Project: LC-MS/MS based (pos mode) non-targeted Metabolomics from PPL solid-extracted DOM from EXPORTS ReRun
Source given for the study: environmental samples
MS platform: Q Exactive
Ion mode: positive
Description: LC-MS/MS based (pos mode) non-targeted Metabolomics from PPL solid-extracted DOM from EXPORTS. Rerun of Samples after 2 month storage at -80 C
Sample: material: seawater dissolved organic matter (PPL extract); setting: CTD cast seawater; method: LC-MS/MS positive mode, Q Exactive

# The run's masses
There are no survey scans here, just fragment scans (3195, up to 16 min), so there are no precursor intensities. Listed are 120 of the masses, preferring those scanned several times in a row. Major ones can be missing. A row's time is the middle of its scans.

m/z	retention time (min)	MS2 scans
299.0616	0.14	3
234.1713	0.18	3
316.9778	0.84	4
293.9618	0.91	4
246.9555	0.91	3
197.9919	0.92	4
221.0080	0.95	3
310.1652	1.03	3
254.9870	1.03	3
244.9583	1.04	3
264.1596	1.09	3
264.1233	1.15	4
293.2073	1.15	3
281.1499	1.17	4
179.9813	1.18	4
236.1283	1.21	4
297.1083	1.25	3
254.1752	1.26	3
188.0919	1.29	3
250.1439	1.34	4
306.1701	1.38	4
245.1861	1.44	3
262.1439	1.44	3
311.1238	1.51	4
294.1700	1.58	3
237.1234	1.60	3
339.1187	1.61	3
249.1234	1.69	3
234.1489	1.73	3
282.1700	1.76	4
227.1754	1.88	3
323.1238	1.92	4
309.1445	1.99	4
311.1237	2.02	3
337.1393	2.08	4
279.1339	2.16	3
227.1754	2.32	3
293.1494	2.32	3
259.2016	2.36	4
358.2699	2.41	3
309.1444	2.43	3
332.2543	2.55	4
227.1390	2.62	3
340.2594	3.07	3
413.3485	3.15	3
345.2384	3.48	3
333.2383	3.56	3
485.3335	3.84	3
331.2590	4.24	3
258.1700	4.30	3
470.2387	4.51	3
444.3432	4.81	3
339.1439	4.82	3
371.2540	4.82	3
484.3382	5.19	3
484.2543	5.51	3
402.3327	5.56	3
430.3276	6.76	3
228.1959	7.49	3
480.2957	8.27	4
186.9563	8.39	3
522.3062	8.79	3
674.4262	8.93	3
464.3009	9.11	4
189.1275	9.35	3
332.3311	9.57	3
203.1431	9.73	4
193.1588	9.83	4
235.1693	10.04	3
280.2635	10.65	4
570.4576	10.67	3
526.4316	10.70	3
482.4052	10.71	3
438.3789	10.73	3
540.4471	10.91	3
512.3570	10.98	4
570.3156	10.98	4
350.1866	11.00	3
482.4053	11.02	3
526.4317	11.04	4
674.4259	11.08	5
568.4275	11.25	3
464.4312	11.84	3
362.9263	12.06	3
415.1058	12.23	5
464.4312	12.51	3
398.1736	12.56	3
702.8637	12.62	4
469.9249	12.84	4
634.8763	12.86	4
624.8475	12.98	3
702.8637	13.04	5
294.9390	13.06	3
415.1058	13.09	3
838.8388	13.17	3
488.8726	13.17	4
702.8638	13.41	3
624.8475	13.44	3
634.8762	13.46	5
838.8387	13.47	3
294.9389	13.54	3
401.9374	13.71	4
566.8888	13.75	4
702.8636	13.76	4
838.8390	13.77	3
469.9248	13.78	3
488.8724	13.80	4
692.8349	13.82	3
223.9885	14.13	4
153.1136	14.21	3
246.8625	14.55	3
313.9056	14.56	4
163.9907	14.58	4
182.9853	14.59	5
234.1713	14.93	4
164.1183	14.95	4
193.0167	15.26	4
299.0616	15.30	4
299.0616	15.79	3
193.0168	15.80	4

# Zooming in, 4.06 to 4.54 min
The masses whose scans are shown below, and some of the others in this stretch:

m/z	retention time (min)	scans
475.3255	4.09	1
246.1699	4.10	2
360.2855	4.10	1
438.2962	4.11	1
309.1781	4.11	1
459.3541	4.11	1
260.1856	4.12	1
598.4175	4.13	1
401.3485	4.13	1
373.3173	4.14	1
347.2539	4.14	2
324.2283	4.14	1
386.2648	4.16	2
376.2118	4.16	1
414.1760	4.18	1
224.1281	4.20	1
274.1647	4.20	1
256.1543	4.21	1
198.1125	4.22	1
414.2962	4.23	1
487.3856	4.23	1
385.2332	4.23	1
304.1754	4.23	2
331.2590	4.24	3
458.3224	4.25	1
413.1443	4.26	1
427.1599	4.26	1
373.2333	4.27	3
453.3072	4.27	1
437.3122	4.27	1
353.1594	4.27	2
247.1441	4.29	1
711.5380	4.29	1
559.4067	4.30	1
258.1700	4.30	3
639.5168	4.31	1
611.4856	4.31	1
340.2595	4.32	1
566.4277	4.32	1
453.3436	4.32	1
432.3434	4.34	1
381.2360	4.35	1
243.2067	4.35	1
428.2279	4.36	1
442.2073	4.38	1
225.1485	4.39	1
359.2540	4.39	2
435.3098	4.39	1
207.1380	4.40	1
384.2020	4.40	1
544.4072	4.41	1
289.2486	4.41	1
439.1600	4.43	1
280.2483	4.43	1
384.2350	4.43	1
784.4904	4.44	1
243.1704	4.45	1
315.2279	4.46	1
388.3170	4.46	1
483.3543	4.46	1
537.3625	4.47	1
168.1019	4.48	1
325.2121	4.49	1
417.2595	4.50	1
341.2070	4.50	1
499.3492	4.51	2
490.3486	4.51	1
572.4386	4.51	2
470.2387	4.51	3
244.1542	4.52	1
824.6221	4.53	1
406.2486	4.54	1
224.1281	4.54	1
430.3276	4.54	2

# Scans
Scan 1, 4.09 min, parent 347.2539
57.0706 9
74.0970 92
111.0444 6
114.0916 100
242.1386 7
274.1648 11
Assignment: Best ion formula, uncertain: C17H35N2O5+. Confidence 0.59.
Fragment ions:
  274.1648 C13H24NO5+ (C4H11N lost)
  114.0916 C6H12NO+
  111.0444 C6H7O2+
  74.0970 C4H12N+
  57.0706 C4H9+

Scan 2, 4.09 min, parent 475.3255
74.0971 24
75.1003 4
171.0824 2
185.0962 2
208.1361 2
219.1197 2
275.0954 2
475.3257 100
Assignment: Ion C24H44N4NaO4+, likely [M+Na]+ of C24H44N4O4; structure open. This ion alone may not settle the call. Confidence 0.79.
Fragment ions:
  475.3257 C24H44N4NaO4+ precursor
  185.0962 C13H13O+
  74.0971 C4H12N+

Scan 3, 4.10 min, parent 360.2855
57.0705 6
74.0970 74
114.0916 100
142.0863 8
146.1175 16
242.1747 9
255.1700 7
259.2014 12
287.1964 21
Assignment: Ranked ion formulas (unconfirmed): C18H38N3O4+, score 0.56. If right, neutral C18H37N3O4, [M+H]+. If C18H38N3O4+: assigned ions: 259.2014 C13H27N2O3+, 146.1175 C7H16NO2+, 142.0863 C7H12NO2+, 114.0916 C6H12NO+, 74.0970 C4H12N+, 57.0705 C4H9+. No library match.

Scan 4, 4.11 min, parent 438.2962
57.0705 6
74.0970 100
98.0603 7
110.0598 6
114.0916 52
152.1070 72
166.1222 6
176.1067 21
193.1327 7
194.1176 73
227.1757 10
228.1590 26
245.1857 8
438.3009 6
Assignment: Ion C23H40N3O5+, likely [M+H]+ of C23H39N3O5; structure open. Confidence 0.84.
Fragment ions:
  438.3009 C23H40N3O5+ precursor
  245.1857 C12H25N2O3+ (C11H15NO2 lost)
  227.1757 C12H23N2O2+
  194.1176 C11H16NO2+
  176.1067 C11H14NO+
  166.1222 C10H16NO+
  152.1070 C9H14NO+
  114.0916 C6H12NO+
  110.0598 C6H8NO+
  98.0603 C5H8NO+
  74.0970 C4H12N+
  57.0705 C4H9+

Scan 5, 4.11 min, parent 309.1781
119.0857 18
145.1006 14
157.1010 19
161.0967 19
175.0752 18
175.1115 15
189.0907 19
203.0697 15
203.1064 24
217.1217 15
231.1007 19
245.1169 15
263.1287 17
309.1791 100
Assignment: Ion C14H26N2NaO4+, likely [M+Na]+ of C14H26N2O4; structure open. This ion alone may not settle the call. Confidence 0.80.
Fragment ions:
  309.1791 C14H26N2NaO4+ precursor
  203.1064 C13H15O2+
  189.0907 C12H13O2+
  175.1115 C12H15O+
  175.0752 C11H11O2+
  161.0967 C11H13O+
  157.1010 C12H13+
  119.0857 C9H11+

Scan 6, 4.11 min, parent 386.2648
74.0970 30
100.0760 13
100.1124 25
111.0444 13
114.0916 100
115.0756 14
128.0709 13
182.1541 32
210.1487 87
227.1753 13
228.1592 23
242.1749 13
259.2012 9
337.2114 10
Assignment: Ion C19H36N3O5+, likely [M+H]+ of C19H35N3O5; structure open. Confidence 0.90.
Fragment ions:
  242.1749 C13H24NO3+ (C6H12N2O2 lost)
  228.1592 C12H22NO3+ (C7H14N2O2 lost)
  227.1753 C12H23N2O2+ (C7H13NO3 lost)
  210.1487 C12H20NO2+ (C7H16N2O3 lost)
  182.1541 C11H20NO+
  128.0709 C6H10NO2+
  115.0756 C6H11O2+
  114.0916 C6H12NO+
  111.0444 C6H7O2+
  100.1124 C6H14N+
  100.0760 C5H10NO+
  74.0970 C4H12N+

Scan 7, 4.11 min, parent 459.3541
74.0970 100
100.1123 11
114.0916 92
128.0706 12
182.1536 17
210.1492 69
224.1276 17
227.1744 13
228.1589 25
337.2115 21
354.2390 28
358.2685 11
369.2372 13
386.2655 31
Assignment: Fragments with one fitting formula: 128.0706 C6H10NO2+, 114.0916 C6H12NO+, 100.1123 C6H14N+, 74.0970 C4H12N+. Ranked ion formulas (unconfirmed): C23H47N4O5+, score 0.11. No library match.

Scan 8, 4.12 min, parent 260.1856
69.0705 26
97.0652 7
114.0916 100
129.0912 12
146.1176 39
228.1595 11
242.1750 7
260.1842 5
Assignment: Composition C13H26NO4+; not identified further. Confidence 1.00.
Fragment ions:
  260.1842 C13H26NO4+ precursor
  242.1750 C13H24NO3+ (H2O lost)
  228.1595 C12H22NO3+ (CH4O lost)
  146.1176 C7H16NO2+ (C6H10O2 lost)
  129.0912 C7H13O2+ (C6H13NO2 lost)
  114.0916 C6H12NO+ (C7H14O3 lost)
  97.0652 C6H9O+ (C7H17NO3 lost)
  69.0705 C5H9+ (C8H17NO4 lost)

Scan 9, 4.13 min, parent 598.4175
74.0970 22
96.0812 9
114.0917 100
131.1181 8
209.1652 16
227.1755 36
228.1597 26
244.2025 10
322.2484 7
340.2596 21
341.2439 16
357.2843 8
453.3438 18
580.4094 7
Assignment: Ion C30H56N5O7+, likely [M+H]+ of C30H55N5O7; structure open. Confidence 0.81.
Candidates for C30H55N5O7 [M+H]+, with the chance of each:
  0.10 NC(=O)CCCCCNC(=O)CCCCCNC(=O)CCCCCNC(=O)CCCCCNC(=O)CCCCC(=O)O (in silico)
  0.90 not listed
Fragment ions:
  580.4094 C30H54N5O6+ (H2O lost)
  453.3438 C24H45N4O4+ (C6H11NO3 lost)
  341.2439 C18H33N2O4+
  340.2596 C18H34N3O3+
  244.2025 C12H26N3O2+
  228.1597 C12H22NO3+
  227.1755 C12H23N2O2+
  209.1652 C12H21N2O+
  131.1181 C6H15N2O+
  114.0917 C6H12NO+
  96.0812 C6H10N+
  74.0970 C4H12N+

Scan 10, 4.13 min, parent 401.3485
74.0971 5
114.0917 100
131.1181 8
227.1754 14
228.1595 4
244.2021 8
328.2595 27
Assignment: Fragments with one fitting formula: 131.1181 C6H15N2O+, 114.0917 C6H12NO+, 74.0971 C4H12N+. Ranked ion formulas (unconfirmed): C21H45N4O3+, score 0.47. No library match.

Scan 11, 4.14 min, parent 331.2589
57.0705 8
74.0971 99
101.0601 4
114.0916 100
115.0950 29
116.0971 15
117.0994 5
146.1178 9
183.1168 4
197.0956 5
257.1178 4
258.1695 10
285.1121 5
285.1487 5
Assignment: Best ion formula, uncertain: C17H35N2O4+. Confidence 0.52.
Fragment ions:
  146.1178 C7H16NO2+ (C10H19NO2 lost)
  114.0916 C6H12NO+
  101.0601 C5H9O2+
  74.0971 C4H12N+
  57.0705 C4H9+

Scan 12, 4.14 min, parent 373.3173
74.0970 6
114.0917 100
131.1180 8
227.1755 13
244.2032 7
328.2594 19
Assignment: Precursor loses C2H7N to 328.2594. Fragments with one fitting formula: 131.1180 C6H15N2O+, 114.0917 C6H12NO+, 74.0970 C4H12N+. Ranked ion formulas (unconfirmed): C19H41N4O3+, score 0.31. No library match.

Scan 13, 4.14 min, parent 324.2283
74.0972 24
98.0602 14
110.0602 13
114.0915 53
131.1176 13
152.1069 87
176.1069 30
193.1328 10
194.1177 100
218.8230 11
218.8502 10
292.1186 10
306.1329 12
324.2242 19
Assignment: Ion C17H30N3O3+, likely [M+H]+ of C17H29N3O3; structure open. Confidence 0.82.
Fragment ions:
  194.1177 C11H16NO2+ (C6H14N2O lost)
  176.1069 C11H14NO+ (C6H16N2O2 lost)
  152.1069 C9H14NO+ (C8H16N2O2 lost)
  131.1176 C6H15N2O+ (C11H15NO2 lost)
  114.0915 C6H12NO+
  110.0602 C6H8NO+
  98.0602 C5H8NO+
  74.0972 C4H12N+

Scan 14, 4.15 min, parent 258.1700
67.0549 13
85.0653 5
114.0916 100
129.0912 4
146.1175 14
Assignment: Composition C13H24NO4+; not identified further. Confidence 1.00.
Fragment ions:
  146.1175 C7H16NO2+ (C6H8O2 lost)
  129.0912 C7H13O2+ (C6H11NO2 lost)
  114.0916 C6H12NO+ (C7H12O3 lost)
  85.0653 C5H9O+ (C8H15NO3 lost)
  67.0549 C5H7+ (C8H17NO4 lost)

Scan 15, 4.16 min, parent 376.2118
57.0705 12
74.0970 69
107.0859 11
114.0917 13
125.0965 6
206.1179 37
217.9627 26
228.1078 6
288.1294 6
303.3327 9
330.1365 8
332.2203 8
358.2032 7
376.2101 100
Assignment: Fragments with one fitting formula: 125.0965 C8H13O+, 114.0917 C6H12NO+, 107.0859 C8H11+, 74.0970 C4H12N+, 57.0705 C4H9+. No confident formula. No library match.

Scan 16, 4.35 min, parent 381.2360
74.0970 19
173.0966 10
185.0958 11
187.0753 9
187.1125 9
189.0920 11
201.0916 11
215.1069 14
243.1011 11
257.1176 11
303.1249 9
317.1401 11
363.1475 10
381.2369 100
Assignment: Ion C18H34N2NaO5+, likely [M+Na]+ of C18H34N2O5; structure open. This ion alone may not settle the call. Confidence 0.91.
Fragment ions:
  381.2369 C18H34N2NaO5+ precursor
  201.0916 C13H13O2+
  189.0920 C12H13O2+
  187.1125 C13H15O+
  187.0753 C12H11O2+
  185.0958 C13H13O+
  173.0966 C12H13O+
  74.0970 C4H12N+

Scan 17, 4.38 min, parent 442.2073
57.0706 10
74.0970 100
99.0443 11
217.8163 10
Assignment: Best ion formula, uncertain: C21H32NO9+. This ion alone may not settle the call. Confidence 0.78.
Fragment ions:
  99.0443 C5H7O2+
  57.0706 C4H9+

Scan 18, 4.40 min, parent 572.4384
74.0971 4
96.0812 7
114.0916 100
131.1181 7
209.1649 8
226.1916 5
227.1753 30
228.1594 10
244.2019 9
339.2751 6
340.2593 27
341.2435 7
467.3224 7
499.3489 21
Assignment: Best ion formula, uncertain: C29H58N5O6+. This ion alone may not settle the call. Confidence 0.62.
Fragment ions:
  244.2019 C12H26N3O2+
  228.1594 C12H22NO3+
  227.1753 C12H23N2O2+
  226.1916 C12H24N3O+
  209.1649 C12H21N2O+
  131.1181 C6H15N2O+
  114.0916 C6H12NO+
  96.0812 C6H10N+
  74.0971 C4H12N+

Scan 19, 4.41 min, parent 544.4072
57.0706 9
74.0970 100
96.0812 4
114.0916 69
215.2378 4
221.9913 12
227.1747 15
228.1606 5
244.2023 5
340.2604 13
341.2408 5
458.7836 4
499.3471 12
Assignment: Fragments with one fitting formula: 114.0916 C6H12NO+, 74.0970 C4H12N+. No confident formula. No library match.

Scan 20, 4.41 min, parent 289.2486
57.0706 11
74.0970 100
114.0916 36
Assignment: Ranked ion formulas (unconfirmed): C15H33N2O3+, score 0.75. If right, neutral C15H32N2O3, [M+H]+. If C15H33N2O3+: peaks explained: 114.0916 C6H12NO+, 74.0970 C4H12N+, 57.0706 C4H9+. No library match.

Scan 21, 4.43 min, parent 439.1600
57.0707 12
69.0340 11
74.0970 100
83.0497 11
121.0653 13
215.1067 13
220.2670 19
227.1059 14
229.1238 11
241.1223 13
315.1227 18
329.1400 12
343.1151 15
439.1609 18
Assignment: Best ion formula, uncertain: C21H27O10+. A better scan would help confirm this. Confidence 0.81.
Fragment ions:
  439.1609 C21H27O10+ precursor
  329.1400 C19H21O5+ (C2H6O5 lost)
  315.1227 C18H19O5+ (C3H8O5 lost)
  241.1223 C16H17O2+ (C5H10O8 lost)
  229.1238 C15H17O2+
  215.1067 C14H15O2+
  121.0653 C8H9O+
  83.0497 C5H7O+
  69.0340 C4H5O+
  57.0707 C4H9+

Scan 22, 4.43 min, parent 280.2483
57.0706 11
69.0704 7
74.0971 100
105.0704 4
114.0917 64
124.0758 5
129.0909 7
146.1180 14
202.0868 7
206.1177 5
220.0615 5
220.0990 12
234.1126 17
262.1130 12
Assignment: Best ion formula, uncertain: C14H34NO4+. This ion alone may not settle the call. Confidence 0.72.
Fragment ions:
  146.1180 C7H16NO2+
  129.0909 C7H13O2+
  114.0917 C6H12NO+
  105.0704 C8H9+
  74.0971 C4H12N+
  69.0704 C5H9+
  57.0706 C4H9+

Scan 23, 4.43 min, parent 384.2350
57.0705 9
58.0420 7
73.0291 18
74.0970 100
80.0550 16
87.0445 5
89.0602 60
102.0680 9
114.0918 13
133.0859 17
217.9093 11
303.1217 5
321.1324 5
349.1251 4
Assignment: Fragments with one fitting formula: 133.0859 C6H13O3+, 114.0918 C6H12NO+, 89.0602 C4H9O2+, 74.0970 C4H12N+, 73.0291 C3H5O2+, 57.0705 C4H9+. Possible markers: 133.0859 (polyethylene glycol unit), 89.0602 (polyethylene glycol unit). No confident formula. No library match.

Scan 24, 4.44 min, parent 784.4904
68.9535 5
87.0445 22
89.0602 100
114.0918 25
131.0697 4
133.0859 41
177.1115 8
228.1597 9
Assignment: Composition C34H74NO18+; not identified further. Confidence 0.98.
Fragment ions:
  228.1597 C12H22NO3+
  133.0859 C6H13O3+
  131.0697 C6H11O3+
  89.0602 C4H9O2+
  87.0445 C4H7O2+

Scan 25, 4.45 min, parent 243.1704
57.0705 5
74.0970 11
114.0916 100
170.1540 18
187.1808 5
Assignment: Ion C12H23N2O3+, likely [M+H]+ of C12H22N2O3; structure open. Confidence 0.80.
Fragment ions:
  187.1808 C10H23N2O+ (C2O2 lost)
  170.1540 C10H20NO+ (C2H3NO2 lost)
  114.0916 C6H12NO+ (C6H11NO2 lost)
  74.0970 C4H12N+ (C8H11NO3 lost)
  57.0705 C4H9+ (C8H14N2O3 lost)

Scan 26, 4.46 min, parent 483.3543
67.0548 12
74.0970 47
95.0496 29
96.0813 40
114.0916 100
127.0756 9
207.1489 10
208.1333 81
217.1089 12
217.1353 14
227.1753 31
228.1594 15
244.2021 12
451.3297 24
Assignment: Ion C25H47N4O5+, likely [M+H]+ of C25H46N4O5; structure open. Confidence 0.86.
Fragment ions:
  451.3297 C24H43N4O4+ (CH4O lost)
  244.2021 C12H26N3O2+
  228.1594 C12H22NO3+
  227.1753 C12H23N2O2+
  217.1089 C11H13N4O+
  208.1333 C12H18NO2+
  207.1489 C12H19N2O+
  127.0756 C7H11O2+
  114.0916 C6H12NO+
  96.0813 C6H10N+
  95.0496 C6H7O+
  74.0970 C4H12N+
  67.0548 C5H7+

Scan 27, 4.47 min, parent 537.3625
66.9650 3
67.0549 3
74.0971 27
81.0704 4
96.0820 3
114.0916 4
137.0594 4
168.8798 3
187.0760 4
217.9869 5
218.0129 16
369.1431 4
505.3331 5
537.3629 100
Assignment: Fragments with one fitting formula: 114.0916 C6H12NO+, 81.0704 C6H9+, 74.0971 C4H12N+. No confident formula. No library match.

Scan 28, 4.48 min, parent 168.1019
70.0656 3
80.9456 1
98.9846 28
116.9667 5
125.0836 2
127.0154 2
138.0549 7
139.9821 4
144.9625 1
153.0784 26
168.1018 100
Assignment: Best ion formula, uncertain: C9H14NO2+. This spectrum alone may not be enough to confirm it. Confidence 0.83.
Fragment ions:
  168.1018 C9H14NO2+ precursor
  153.0784 C8H11NO2+•
  138.0549 C7H8NO2+ (C2H6 lost)
  70.0656 C4H8N+ (C5H6O2 lost)

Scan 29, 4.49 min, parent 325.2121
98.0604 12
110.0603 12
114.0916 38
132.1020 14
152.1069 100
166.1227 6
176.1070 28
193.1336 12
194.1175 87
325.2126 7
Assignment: Ion C17H29N2O4+, likely [M+H]+ of C17H28N2O4; structure open. Confidence 0.84.
Candidates for C17H28N2O4 [M+H]+, with the chance of each:
  0.10 C#CCCC(=O)NCCCCCC(=O)NCCCCCC(=O)O (in silico)
  0.90 not listed
Fragment ions:
  325.2126 C17H29N2O4+ precursor
  194.1175 C11H16NO2+ (C6H13NO2 lost)
  193.1336 C11H17N2O+ (C6H12O3 lost)
  176.1070 C11H14NO+ (C6H15NO3 lost)
  166.1227 C10H16NO+ (C7H13NO3 lost)
  152.1069 C9H14NO+ (C8H15NO3 lost)
  132.1020 C6H14NO2+ (C11H15NO2 lost)
  114.0916 C6H12NO+
  110.0603 C6H8NO+
  98.0604 C5H8NO+

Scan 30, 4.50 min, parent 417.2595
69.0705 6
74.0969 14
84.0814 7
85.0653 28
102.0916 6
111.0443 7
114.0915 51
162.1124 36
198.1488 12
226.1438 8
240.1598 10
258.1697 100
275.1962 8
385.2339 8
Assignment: Composition C20H37N2O7+; not identified further. Confidence 0.96.
Fragment ions:
  385.2339 C19H33N2O6+ (CH4O lost)
  240.1598 C13H22NO3+ (C7H15NO4 lost)
  226.1438 C12H20NO3+ (C8H17NO4 lost)
  198.1488 C11H20NO2+
  162.1124 C7H16NO3+
  114.0915 C6H12NO+
  111.0443 C6H7O2+
  102.0916 C5H12NO+
  85.0653 C5H9O+
  84.0814 C5H10N+
  74.0969 C4H12N+
  69.0705 C5H9+

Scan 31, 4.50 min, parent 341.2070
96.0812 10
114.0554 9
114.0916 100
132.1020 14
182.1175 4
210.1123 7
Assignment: Ion C17H29N2O5+, likely [M+H]+ of C17H28N2O5; structure open. Confidence 0.87.
Candidates for C17H28N2O5 [M+H]+, with the chance of each:
  0.14 CC1CC(=O)N(CCCCCC(=O)NCCCCCC(=O)O)C1=O (in silico)
  0.86 not listed
Fragment ions:
  210.1123 C11H16NO3+ (C6H13NO2 lost)
  182.1175 C10H16NO2+ (C7H13NO3 lost)
  132.1020 C6H14NO2+
  114.0916 C6H12NO+
  114.0554 C5H8NO2+
  96.0812 C6H10N+

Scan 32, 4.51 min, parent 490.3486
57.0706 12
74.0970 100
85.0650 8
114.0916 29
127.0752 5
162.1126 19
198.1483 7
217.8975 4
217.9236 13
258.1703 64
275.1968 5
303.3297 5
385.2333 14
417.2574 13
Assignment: Fragments with one fitting formula: 162.1126 C7H16NO3+, 114.0916 C6H12NO+, 85.0650 C5H9O+, 74.0970 C4H12N+. No confident formula. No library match.

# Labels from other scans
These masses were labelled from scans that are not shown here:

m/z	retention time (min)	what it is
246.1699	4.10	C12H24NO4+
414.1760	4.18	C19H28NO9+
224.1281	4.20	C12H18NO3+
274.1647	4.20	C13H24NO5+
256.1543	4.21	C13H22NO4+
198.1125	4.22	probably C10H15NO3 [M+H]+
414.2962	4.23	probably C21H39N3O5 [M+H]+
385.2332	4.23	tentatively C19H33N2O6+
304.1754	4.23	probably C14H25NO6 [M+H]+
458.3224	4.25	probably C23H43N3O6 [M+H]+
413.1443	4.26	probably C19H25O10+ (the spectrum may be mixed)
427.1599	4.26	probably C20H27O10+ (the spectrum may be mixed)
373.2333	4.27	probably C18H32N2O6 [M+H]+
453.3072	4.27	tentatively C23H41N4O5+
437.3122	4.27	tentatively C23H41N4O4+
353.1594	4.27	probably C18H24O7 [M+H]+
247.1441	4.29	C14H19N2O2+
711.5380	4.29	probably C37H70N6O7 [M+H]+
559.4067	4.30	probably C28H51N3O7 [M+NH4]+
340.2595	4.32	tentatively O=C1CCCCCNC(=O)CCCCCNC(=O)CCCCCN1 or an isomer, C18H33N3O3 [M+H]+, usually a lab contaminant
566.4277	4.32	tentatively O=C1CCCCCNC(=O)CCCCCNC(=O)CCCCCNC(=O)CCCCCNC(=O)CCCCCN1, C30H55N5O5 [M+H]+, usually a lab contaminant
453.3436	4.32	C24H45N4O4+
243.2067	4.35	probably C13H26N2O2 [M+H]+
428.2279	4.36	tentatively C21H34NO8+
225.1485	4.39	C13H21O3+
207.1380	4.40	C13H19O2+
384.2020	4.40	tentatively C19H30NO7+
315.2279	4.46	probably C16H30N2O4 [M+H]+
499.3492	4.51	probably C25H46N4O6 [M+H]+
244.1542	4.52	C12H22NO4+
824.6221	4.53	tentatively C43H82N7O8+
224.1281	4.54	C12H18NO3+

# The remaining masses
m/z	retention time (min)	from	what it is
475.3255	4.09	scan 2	probably C24H44N4O4 [M+Na]+
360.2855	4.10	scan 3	unlabelled
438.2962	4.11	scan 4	probably C23H39N3O5 [M+H]+
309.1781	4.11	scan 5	probably C14H26N2O4 [M+Na]+
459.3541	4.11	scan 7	unlabelled
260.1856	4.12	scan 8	C13H26NO4+
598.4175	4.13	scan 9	probably C30H55N5O7 [M+H]+
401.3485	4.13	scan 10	unlabelled
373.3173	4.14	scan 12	unlabelled
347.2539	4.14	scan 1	tentatively C17H35N2O5+
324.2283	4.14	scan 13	probably C17H29N3O3 [M+H]+
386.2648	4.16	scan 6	probably C19H35N3O5 [M+H]+
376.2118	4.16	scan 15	unlabelled
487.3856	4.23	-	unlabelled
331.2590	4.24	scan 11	tentatively C17H35N2O4+
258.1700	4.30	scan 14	C13H24NO4+
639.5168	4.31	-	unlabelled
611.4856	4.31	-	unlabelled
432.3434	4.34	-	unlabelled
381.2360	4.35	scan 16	probably C18H34N2O5 [M+Na]+
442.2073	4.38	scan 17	tentatively C21H32NO9+
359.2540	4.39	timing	probably [M+H]+ of the molecule that gives 381.2360 (C18H34N2O5)
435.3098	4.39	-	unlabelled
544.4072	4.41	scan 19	unlabelled
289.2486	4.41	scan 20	unlabelled
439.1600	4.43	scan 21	tentatively C21H27O10+
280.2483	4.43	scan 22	tentatively C14H34NO4+
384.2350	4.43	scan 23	unlabelled
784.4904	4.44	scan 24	C34H74NO18+, in a PEG-type series, so probably a contaminant
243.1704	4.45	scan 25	probably C12H22N2O3 [M+H]+
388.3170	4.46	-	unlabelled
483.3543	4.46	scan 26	probably C25H46N4O5 [M+H]+
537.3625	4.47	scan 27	unlabelled
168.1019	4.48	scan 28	tentatively C9H14NO2+
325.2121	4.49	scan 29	probably C17H28N2O4 [M+H]+
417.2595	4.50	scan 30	C20H37N2O7+
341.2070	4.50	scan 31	probably C17H28N2O5 [M+H]+
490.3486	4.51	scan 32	unlabelled
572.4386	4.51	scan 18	tentatively C29H58N5O6+
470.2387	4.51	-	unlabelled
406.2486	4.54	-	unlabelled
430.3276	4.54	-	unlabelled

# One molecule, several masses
- At 4.35 min, 2 masses probably come from one molecule, C18H34N2O5: 381.2360 [M+Na]+ and 359.2540 [M+H]+.